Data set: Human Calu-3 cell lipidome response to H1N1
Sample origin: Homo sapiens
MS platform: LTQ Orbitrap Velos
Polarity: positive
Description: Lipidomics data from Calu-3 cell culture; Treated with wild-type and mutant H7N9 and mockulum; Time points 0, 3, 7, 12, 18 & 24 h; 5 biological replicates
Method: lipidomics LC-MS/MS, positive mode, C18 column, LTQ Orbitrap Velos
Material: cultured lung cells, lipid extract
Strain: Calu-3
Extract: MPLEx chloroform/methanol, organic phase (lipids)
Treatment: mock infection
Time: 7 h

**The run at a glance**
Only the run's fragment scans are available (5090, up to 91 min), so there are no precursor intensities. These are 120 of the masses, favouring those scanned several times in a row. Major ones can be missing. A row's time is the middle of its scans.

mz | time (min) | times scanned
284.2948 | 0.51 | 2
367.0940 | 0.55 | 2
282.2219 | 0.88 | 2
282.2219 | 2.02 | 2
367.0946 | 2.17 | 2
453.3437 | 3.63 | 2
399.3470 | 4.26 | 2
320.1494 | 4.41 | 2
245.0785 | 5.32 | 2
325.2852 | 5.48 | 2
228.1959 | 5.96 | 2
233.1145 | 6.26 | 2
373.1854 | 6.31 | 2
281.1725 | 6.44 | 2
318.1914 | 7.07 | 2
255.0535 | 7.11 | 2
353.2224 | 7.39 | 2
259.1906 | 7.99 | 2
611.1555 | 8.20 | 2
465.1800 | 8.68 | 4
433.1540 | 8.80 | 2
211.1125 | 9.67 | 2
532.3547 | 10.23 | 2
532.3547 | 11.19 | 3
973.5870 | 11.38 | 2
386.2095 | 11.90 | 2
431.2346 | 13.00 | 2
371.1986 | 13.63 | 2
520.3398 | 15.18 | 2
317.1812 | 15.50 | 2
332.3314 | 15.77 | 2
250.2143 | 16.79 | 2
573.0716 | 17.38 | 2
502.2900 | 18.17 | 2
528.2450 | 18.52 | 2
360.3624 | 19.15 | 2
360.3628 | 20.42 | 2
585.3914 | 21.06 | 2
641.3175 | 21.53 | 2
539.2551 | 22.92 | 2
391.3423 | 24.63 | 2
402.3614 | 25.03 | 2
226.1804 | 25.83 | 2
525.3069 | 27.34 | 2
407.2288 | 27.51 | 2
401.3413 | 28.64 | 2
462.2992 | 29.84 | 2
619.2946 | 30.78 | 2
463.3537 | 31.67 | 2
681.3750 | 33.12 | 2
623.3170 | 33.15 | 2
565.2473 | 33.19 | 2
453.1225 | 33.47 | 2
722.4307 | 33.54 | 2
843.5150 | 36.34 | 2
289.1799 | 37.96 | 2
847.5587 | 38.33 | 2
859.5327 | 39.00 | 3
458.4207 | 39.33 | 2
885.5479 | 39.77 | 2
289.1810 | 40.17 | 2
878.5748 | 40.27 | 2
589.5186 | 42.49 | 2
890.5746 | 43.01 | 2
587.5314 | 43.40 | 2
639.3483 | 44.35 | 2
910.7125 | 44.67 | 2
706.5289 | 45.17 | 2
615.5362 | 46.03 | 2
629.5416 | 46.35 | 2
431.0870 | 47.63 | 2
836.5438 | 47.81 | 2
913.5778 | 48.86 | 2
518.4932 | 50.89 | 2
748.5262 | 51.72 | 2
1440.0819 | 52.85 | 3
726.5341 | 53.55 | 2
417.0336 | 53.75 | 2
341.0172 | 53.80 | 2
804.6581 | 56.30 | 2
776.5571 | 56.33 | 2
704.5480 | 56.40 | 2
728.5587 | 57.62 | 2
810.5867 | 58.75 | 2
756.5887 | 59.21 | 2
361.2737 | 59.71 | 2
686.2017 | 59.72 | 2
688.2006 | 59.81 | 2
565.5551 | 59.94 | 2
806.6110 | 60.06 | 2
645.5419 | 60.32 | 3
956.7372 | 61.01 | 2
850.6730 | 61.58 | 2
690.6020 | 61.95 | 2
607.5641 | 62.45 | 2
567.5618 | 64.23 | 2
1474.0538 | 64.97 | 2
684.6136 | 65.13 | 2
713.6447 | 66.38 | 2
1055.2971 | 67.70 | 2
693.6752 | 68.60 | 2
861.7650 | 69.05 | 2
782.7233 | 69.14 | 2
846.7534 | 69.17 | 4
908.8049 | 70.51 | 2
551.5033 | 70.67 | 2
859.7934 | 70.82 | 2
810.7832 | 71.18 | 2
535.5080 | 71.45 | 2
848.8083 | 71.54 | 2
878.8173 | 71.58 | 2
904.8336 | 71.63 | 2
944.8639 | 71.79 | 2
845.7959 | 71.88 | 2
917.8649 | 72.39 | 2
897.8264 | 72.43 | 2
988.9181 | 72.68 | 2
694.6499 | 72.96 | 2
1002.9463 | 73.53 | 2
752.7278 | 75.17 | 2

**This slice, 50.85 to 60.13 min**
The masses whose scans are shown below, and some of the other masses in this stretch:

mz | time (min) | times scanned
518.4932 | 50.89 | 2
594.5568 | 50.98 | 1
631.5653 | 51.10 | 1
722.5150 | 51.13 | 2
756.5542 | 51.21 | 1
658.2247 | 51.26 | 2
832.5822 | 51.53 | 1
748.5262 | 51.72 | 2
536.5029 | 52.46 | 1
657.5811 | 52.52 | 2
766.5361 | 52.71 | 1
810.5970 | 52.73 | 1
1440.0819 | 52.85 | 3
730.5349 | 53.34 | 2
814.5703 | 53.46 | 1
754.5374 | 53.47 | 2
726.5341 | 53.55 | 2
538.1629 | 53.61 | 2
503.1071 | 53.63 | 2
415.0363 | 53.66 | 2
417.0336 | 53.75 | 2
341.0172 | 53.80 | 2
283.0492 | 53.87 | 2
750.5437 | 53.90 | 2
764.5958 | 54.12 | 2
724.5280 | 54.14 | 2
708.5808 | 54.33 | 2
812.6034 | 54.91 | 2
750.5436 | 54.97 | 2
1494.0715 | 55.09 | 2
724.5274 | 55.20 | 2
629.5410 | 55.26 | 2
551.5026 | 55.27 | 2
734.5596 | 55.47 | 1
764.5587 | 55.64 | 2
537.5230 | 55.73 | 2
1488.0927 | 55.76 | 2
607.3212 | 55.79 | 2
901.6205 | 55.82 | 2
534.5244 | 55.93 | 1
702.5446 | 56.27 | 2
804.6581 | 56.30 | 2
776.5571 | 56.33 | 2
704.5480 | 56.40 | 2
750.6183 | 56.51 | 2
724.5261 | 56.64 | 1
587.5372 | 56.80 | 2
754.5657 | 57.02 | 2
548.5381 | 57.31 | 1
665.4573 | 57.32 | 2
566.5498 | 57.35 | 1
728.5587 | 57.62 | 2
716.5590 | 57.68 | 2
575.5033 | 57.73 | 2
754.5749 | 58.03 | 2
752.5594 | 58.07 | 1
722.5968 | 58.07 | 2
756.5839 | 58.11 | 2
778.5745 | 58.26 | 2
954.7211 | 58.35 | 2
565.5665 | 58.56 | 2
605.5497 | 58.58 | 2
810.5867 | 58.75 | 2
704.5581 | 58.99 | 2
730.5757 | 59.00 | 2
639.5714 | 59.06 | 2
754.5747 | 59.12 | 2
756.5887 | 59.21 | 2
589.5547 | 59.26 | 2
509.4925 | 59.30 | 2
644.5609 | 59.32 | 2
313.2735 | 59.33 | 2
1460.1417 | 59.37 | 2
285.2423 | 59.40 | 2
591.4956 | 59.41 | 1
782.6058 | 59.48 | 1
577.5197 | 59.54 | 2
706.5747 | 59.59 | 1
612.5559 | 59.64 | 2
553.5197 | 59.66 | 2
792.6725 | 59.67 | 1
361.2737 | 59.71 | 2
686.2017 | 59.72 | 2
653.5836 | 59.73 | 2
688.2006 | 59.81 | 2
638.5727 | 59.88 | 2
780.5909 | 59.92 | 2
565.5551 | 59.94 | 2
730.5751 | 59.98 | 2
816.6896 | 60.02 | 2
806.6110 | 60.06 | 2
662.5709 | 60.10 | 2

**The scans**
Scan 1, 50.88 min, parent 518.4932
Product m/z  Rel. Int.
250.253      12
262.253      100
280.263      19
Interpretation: The ion is C34H64NO2+. Class: Sphingolipids.
Peaks: m/z 250.253 C17H32N+; m/z 262.253 C18H32N+; m/z 280.263 C18H34NO+

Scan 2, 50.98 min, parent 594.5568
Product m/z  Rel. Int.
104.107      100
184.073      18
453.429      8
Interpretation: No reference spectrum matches. Candidate ion formulas, none certain: C36H72N3O3+ 0.14. Small ions: 104.107 C5H14NO+. Commonly read as 104.107 (choline), though other structures fit.

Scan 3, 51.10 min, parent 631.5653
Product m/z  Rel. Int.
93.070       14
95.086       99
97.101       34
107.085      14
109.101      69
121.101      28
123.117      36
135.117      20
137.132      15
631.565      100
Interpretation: Tentative composition C41H75O4+.
Peaks: m/z 93.070 C7H9+; m/z 95.086 C7H11+; m/z 97.101 C7H13+; m/z 107.085 C8H11+; m/z 109.101 C8H13+; m/z 121.101 C9H13+; m/z 123.117 C9H15+; m/z 135.117 C10H15+; m/z 137.132 C10H17+; m/z 631.565 precursor

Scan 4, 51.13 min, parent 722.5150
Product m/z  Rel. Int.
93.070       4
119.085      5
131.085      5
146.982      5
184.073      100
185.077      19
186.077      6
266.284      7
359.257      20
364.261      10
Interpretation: The ion is C41H73NO7P+. Class: Glycerophospholipids.
Peaks: m/z 93.070 C7H9+; m/z 119.085 C9H11+; m/z 131.085 C10H11+; m/z 184.073 C5H15NO4P+; m/z 266.284 C18H36N+; m/z 359.257 C23H35O3+; m/z 364.261 C18H39NO4P+

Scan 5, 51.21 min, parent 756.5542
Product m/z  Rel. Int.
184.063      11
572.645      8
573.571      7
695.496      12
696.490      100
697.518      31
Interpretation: Tentative composition C42H79NO8P+. A better scan would help confirm this.

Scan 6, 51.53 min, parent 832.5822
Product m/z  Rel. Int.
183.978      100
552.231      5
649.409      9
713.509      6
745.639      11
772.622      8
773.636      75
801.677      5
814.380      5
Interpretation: Tentative composition C48H83NO8P+. A better scan would help confirm this.

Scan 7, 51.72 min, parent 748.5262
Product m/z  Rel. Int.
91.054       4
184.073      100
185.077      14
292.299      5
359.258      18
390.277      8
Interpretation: The ion is C43H75NO7P+. Class: Glycerophospholipids.
Peaks: m/z 91.054 C7H7+; m/z 184.073 C5H15NO4P+; m/z 292.299 C20H38N+; m/z 359.258 C23H35O3+

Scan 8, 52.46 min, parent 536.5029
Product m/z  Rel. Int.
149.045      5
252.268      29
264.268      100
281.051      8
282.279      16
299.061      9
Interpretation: Cer 18:1;O2/16:1, C34H65NO3, [M+H]+; ceramide by its class-specific fragments.
Peaks: m/z 252.268 C17H34N+; m/z 264.268 C18H34N+; m/z 282.279 C18H36NO+

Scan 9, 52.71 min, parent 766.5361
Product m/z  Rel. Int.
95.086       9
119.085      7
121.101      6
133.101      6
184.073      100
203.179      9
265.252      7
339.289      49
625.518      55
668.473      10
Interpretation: The ion is C43H77NO8P+. Class: Glycerophospholipids.
Peaks: m/z 95.086 C7H11+; m/z 119.085 C9H11+; m/z 121.101 C9H13+; m/z 133.101 C10H13+; m/z 184.073 C5H15NO4P+; m/z 203.179 C15H23+; m/z 265.252 C18H33O+; m/z 339.289 C21H39O3+; m/z 625.518 C41H69O4+ (C2H8NO4P lost)

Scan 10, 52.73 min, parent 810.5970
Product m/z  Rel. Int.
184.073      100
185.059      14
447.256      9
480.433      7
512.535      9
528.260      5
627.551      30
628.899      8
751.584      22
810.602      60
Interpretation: Fragments are those of a phosphatidylcholine. Mass fits PC 38:4, C46H84NO8P, as [M+H]+.
Peaks: m/z 184.073 C5H15NO4P+; m/z 185.059 C12H9O2+; m/z 627.551 C45H71O+; m/z 751.584 C44H82NO6P+•; m/z 810.602 precursor

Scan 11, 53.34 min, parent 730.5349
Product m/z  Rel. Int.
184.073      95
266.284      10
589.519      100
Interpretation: The ion is C40H77NO8P+. Class: Glycerophospholipids.
Peaks: m/z 184.073 C5H15NO4P+; m/z 266.284 C18H36N+; m/z 589.519 C38H69O4+ (C2H8NO4P lost)

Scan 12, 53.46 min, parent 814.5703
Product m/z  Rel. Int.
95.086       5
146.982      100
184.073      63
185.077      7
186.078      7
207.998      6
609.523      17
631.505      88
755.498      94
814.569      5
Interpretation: Probably PC O-38:6, C46H82NO7P, as [M+Na]+.
Peaks: m/z 95.086 C7H11+; m/z 146.982 C2H5NaO4P+; m/z 207.998 C3H8NNaO6P+; m/z 755.498 C43H73NaO7P+ (C3H9N lost); m/z 814.569 precursor

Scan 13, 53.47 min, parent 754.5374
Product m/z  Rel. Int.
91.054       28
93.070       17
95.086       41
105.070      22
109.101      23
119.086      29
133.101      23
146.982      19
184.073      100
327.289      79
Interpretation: The ion is C42H77NO8P+. Class: Glycerophospholipids.
Peaks: m/z 91.054 C7H7+; m/z 93.070 C7H9+; m/z 95.086 C7H11+; m/z 105.070 C8H9+; m/z 109.101 C8H13+; m/z 119.086 C9H11+; m/z 133.101 C10H13+; m/z 184.073 C5H15NO4P+; m/z 327.289 C20H39O3+

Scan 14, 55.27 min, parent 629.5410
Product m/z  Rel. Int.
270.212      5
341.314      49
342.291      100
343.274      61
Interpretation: Tentative composition C41H71O4+. The selected precursor is its M+2 isotope peak.

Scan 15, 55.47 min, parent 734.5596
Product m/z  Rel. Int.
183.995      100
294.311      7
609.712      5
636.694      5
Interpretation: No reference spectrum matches. Candidate ion formulas, none certain: C40H82NO6P2+ 0.10.

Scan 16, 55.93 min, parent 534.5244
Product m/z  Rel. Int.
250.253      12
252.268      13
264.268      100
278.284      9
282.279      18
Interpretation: Cer 18:1;O2/17:0, C35H69NO3, [M+H-H2O]+; ceramide by its class-specific fragments. Double-bond positions are not determined.
Peaks: m/z 250.253 C17H32N+; m/z 252.268 C17H34N+; m/z 264.268 C18H34N+; m/z 278.284 C19H36N+; m/z 282.279 C18H36NO+

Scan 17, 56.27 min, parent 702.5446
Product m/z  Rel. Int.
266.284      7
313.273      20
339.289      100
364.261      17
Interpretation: The ion is C39H77NO7P+. Class: Glycerophospholipids.
Peaks: m/z 266.284 C18H36N+; m/z 313.273 C19H37O3+; m/z 339.289 C21H39O3+; m/z 364.261 C18H39NO4P+

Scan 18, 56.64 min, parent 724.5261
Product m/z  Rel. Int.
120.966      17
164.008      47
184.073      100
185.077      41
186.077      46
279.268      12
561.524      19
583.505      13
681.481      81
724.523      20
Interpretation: The ion is C39H76NNaO7P+. Class: Glycerophospholipids.
Peaks: m/z 164.008 C2H8NNaO4P+; m/z 279.268 C19H35O+; m/z 583.505 C37H68NaO3+ (C2H8NO4P lost); m/z 681.481 C37H71NaO7P+ (C2H5N lost); m/z 724.523 precursor

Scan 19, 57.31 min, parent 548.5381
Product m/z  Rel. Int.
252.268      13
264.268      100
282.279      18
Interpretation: Level 3: Cer 18:1;O2/18:0 | C36H71NO3 | [M+H-H2O]+. Double-bond positions are not determined.
Peaks: m/z 252.268 C17H34N+; m/z 264.268 C18H34N+; m/z 282.279 C18H36NO+

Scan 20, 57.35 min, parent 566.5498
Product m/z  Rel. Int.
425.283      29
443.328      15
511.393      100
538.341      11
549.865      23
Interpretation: Tentative composition C36H72NO3+. A better scan would help confirm this.

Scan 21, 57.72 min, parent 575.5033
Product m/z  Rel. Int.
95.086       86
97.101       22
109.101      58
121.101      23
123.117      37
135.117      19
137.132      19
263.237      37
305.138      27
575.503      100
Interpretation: Ion C37H67O4+, likely [M+H-H2O]+ of C37H68O5; structure open. Class: Glycerolipids.
Peaks: m/z 95.086 C7H11+; m/z 97.101 C7H13+; m/z 109.101 C8H13+; m/z 121.101 C9H13+; m/z 123.117 C9H15+; m/z 135.117 C10H15+; m/z 137.132 C10H17+; m/z 263.237 C18H31O+; m/z 575.503 precursor

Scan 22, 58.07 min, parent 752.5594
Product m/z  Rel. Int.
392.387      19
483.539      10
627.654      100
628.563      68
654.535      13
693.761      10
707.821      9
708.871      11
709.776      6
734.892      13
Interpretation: Tentative composition C43H79NO7P+.

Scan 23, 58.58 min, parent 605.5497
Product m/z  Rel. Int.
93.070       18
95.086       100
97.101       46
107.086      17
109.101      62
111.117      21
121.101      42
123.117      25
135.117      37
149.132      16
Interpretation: Ion C39H73O4+, likely [M+H-H2O]+ of C39H74O5; structure open. Class: Glycerolipids.
Peaks: m/z 93.070 C7H9+; m/z 95.086 C7H11+; m/z 97.101 C7H13+; m/z 107.086 C8H11+; m/z 109.101 C8H13+; m/z 111.117 C8H15+; m/z 121.101 C9H13+; m/z 123.117 C9H15+; m/z 135.117 C10H15+; m/z 149.132 C11H17+

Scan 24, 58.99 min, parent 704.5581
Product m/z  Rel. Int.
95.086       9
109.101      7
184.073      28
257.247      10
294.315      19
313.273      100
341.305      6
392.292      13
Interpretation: [M+H]+ of PE O-34:1, C39H78NO7P; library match, given at the level the spectrum supports. Sum composition; the individual chains are not resolved. (ether phosphatidylethanolamine).
Peaks: m/z 95.086 C7H11+; m/z 109.101 C8H13+; m/z 184.073 C5H15NO4P+; m/z 257.247 C16H33O2+; m/z 294.315 C20H40N+; m/z 313.273 C19H37O3+; m/z 341.305 C21H41O3+; m/z 392.292 C20H43NO4P+

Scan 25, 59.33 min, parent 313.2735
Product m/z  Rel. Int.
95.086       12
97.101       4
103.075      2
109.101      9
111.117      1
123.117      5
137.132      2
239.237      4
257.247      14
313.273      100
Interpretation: The ion is C19H37O3+. Class: Glycerolipids.
Peaks: m/z 95.086 C7H11+; m/z 97.101 C7H13+; m/z 103.075 C5H11O2+; m/z 109.101 C8H13+; m/z 111.117 C8H15+; m/z 123.117 C9H15+ (C10H22O3 lost); m/z 137.132 C10H17+ (C9H20O3 lost); m/z 239.237 C16H31O+ (C3H6O2 lost); m/z 257.247 C16H33O2+ (C3H4O lost); m/z 313.273 precursor

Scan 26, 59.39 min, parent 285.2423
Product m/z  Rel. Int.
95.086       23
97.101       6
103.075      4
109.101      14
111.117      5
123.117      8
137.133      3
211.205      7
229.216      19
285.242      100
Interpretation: Tentatively the lipid MG 14:0 (C17H34O4, [M+H-H2O]+).
Peaks: m/z 95.086 C7H11+ (C10H22O3 lost); m/z 97.101 C7H13+ (C10H20O3 lost); m/z 103.075 C5H11O2+ (C12H22O lost); m/z 109.101 C8H13+ (C9H20O3 lost); m/z 111.117 C8H15+ (C9H18O3 lost); m/z 123.117 C9H15+ (C8H18O3 lost); m/z 137.133 C10H17+ (C7H16O3 lost); m/z 211.205 C14H27O+ (C3H6O2 lost); m/z 229.216 C14H29O2+ (C3H4O lost); m/z 285.242 precursor

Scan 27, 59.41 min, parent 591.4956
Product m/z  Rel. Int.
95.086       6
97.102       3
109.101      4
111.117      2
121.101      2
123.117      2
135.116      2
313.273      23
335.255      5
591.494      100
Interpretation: Tentative composition C35H68NaO5+.
Peaks: m/z 95.086 C7H11+; m/z 97.102 C7H13+; m/z 109.101 C8H13+; m/z 111.117 C8H15+; m/z 121.101 C9H13+; m/z 123.117 C9H15+; m/z 135.116 C10H15+; m/z 313.273 C19H37O3+; m/z 335.255 C19H36NaO3+; m/z 591.494 precursor

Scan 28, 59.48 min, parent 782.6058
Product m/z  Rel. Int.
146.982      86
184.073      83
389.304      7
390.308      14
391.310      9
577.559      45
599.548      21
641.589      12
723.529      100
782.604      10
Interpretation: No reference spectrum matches. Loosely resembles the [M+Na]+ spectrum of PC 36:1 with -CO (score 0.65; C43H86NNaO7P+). No formula scored well. Neutral losses: C2H8NO4P to 641.589.

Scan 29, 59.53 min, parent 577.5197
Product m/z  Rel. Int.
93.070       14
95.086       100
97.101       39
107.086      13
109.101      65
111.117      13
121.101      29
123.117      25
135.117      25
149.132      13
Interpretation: The ion is C37H69O4+. Class: Glycerolipids.
Peaks: m/z 93.070 C7H9+; m/z 95.086 C7H11+; m/z 97.101 C7H13+; m/z 107.086 C8H11+; m/z 109.101 C8H13+; m/z 111.117 C8H15+; m/z 121.101 C9H13+; m/z 123.117 C9H15+; m/z 135.117 C10H15+; m/z 149.132 C11H17+

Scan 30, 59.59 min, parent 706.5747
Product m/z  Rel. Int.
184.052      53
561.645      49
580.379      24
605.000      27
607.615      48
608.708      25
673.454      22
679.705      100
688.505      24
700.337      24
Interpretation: The ion is C39H81NO7P+. A better scan would help confirm this.

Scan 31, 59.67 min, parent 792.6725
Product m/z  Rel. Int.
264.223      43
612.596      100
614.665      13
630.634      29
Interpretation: The ion is C48H90NO7+. A better scan would help confirm this.

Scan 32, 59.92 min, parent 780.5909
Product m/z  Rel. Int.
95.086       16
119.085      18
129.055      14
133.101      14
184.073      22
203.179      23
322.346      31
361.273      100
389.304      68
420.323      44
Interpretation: The ion is C45H83NO7P+. Class: Glycerophospholipids.
Peaks: m/z 95.086 C7H11+; m/z 119.085 C9H11+; m/z 129.055 C6H9O3+; m/z 133.101 C10H13+; m/z 184.073 C5H15NO4P+; m/z 203.179 C15H23+; m/z 322.346 C22H44N+; m/z 361.273 C23H37O3+; m/z 389.304 C25H41O3+; m/z 420.323 C22H47NO4P+

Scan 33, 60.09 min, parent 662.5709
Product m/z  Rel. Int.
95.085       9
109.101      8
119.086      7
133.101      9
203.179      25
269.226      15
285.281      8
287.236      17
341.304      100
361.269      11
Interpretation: [M+NH4]+ of C41H72O5. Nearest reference: DG 18:0_20:4; the fit is partial. Double-bond positions are not determined. Class: diacylglycerol.
Peaks: m/z 95.085 C7H11+; m/z 109.101 C8H13+; m/z 119.086 C9H11+; m/z 133.101 C10H13+; m/z 203.179 C15H23+; m/z 269.226 C20H29+; m/z 287.236 C20H31O+; m/z 341.304 C21H41O3+

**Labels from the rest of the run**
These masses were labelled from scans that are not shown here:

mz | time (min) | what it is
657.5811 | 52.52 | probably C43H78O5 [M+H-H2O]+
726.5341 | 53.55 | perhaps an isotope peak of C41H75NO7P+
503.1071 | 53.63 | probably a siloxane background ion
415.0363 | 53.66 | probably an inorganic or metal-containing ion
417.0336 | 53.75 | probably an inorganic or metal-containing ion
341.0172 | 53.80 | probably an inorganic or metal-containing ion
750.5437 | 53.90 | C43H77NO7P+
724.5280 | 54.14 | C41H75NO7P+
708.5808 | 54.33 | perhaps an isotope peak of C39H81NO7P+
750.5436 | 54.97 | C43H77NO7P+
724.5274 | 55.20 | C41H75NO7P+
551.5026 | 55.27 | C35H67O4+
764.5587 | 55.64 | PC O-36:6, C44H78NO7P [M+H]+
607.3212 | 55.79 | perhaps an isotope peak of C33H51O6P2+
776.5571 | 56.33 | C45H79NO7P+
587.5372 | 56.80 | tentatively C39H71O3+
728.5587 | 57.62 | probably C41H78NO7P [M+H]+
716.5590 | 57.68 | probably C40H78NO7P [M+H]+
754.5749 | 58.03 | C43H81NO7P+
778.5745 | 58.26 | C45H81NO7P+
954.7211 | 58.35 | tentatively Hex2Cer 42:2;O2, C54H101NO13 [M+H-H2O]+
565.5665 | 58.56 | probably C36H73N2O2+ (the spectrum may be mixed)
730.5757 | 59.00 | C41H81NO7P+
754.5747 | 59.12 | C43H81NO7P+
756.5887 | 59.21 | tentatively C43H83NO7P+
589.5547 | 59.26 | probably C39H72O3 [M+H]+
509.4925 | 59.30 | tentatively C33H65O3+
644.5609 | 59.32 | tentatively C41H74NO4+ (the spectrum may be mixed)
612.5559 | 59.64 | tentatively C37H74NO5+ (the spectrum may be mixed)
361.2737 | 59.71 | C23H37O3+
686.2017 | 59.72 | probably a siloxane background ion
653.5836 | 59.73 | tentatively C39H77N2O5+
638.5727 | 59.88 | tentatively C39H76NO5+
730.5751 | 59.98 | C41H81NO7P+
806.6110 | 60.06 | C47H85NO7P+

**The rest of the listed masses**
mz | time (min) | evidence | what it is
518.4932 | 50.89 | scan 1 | C34H64NO2+
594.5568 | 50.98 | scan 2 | no label
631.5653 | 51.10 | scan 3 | tentatively C41H75O4+
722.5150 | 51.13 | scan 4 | C41H73NO7P+
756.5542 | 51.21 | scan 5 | tentatively C42H79NO8P+
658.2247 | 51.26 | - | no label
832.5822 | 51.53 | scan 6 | tentatively C48H83NO8P+
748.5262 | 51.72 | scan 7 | C43H75NO7P+
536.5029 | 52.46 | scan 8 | Cer 18:1;O2/16:1, C34H65NO3 [M+H]+
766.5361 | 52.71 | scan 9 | C43H77NO8P+
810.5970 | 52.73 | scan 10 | PC 38:4, C46H84NO8P [M+H]+
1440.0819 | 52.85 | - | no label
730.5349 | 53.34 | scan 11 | C40H77NO8P+
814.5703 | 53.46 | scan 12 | likely PC O-38:6, C46H82NO7P [M+Na]+
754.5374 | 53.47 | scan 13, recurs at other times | C42H77NO8P+ (perhaps background, or a peak's tail)
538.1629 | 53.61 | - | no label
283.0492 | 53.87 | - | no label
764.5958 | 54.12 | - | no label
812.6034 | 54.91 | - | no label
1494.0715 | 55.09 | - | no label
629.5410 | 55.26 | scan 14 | perhaps an isotope peak of C41H71O4+
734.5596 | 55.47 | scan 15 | no label
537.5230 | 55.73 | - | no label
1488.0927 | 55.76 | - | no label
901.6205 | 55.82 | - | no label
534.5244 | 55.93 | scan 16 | Cer 18:1;O2/17:0, C35H69NO3 [M+H-H2O]+
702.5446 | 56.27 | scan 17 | C39H77NO7P+
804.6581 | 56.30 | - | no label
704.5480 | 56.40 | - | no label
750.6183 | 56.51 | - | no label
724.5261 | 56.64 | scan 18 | C39H76NNaO7P+
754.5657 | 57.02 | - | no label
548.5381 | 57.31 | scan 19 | Cer 18:1;O2/18:0, C36H71NO3 [M+H-H2O]+
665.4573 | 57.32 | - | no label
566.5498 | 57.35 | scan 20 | tentatively C36H72NO3+
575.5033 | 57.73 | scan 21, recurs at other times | probably C37H68O5 [M+H-H2O]+ (perhaps background, or a peak's tail)
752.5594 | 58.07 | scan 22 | tentatively C43H79NO7P+
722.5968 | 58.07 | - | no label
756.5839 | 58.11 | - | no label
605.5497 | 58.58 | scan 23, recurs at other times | probably C39H74O5 [M+H-H2O]+ (perhaps background, or a peak's tail)
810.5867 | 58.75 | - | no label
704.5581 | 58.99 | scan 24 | putatively PE O-34:1, C39H78NO7P [M+H]+
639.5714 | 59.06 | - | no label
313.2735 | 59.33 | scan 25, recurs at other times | C19H37O3+ (perhaps background, or a peak's tail)
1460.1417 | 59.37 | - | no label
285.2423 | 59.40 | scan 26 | tentatively MG 14:0, C17H34O4 [M+H-H2O]+
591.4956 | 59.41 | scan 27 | tentatively C35H68NaO5+
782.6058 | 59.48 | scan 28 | no label
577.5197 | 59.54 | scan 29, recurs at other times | C37H69O4+ (perhaps background, or a peak's tail)
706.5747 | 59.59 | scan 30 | probably C39H81NO7P+
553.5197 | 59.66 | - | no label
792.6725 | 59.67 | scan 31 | probably C48H90NO7+
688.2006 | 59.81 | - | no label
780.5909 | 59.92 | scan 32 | C45H83NO7P+
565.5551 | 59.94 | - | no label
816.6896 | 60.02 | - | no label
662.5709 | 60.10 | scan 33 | tentatively DG 18:0_20:4 or an isomer, C41H72O5 [M+NH4]+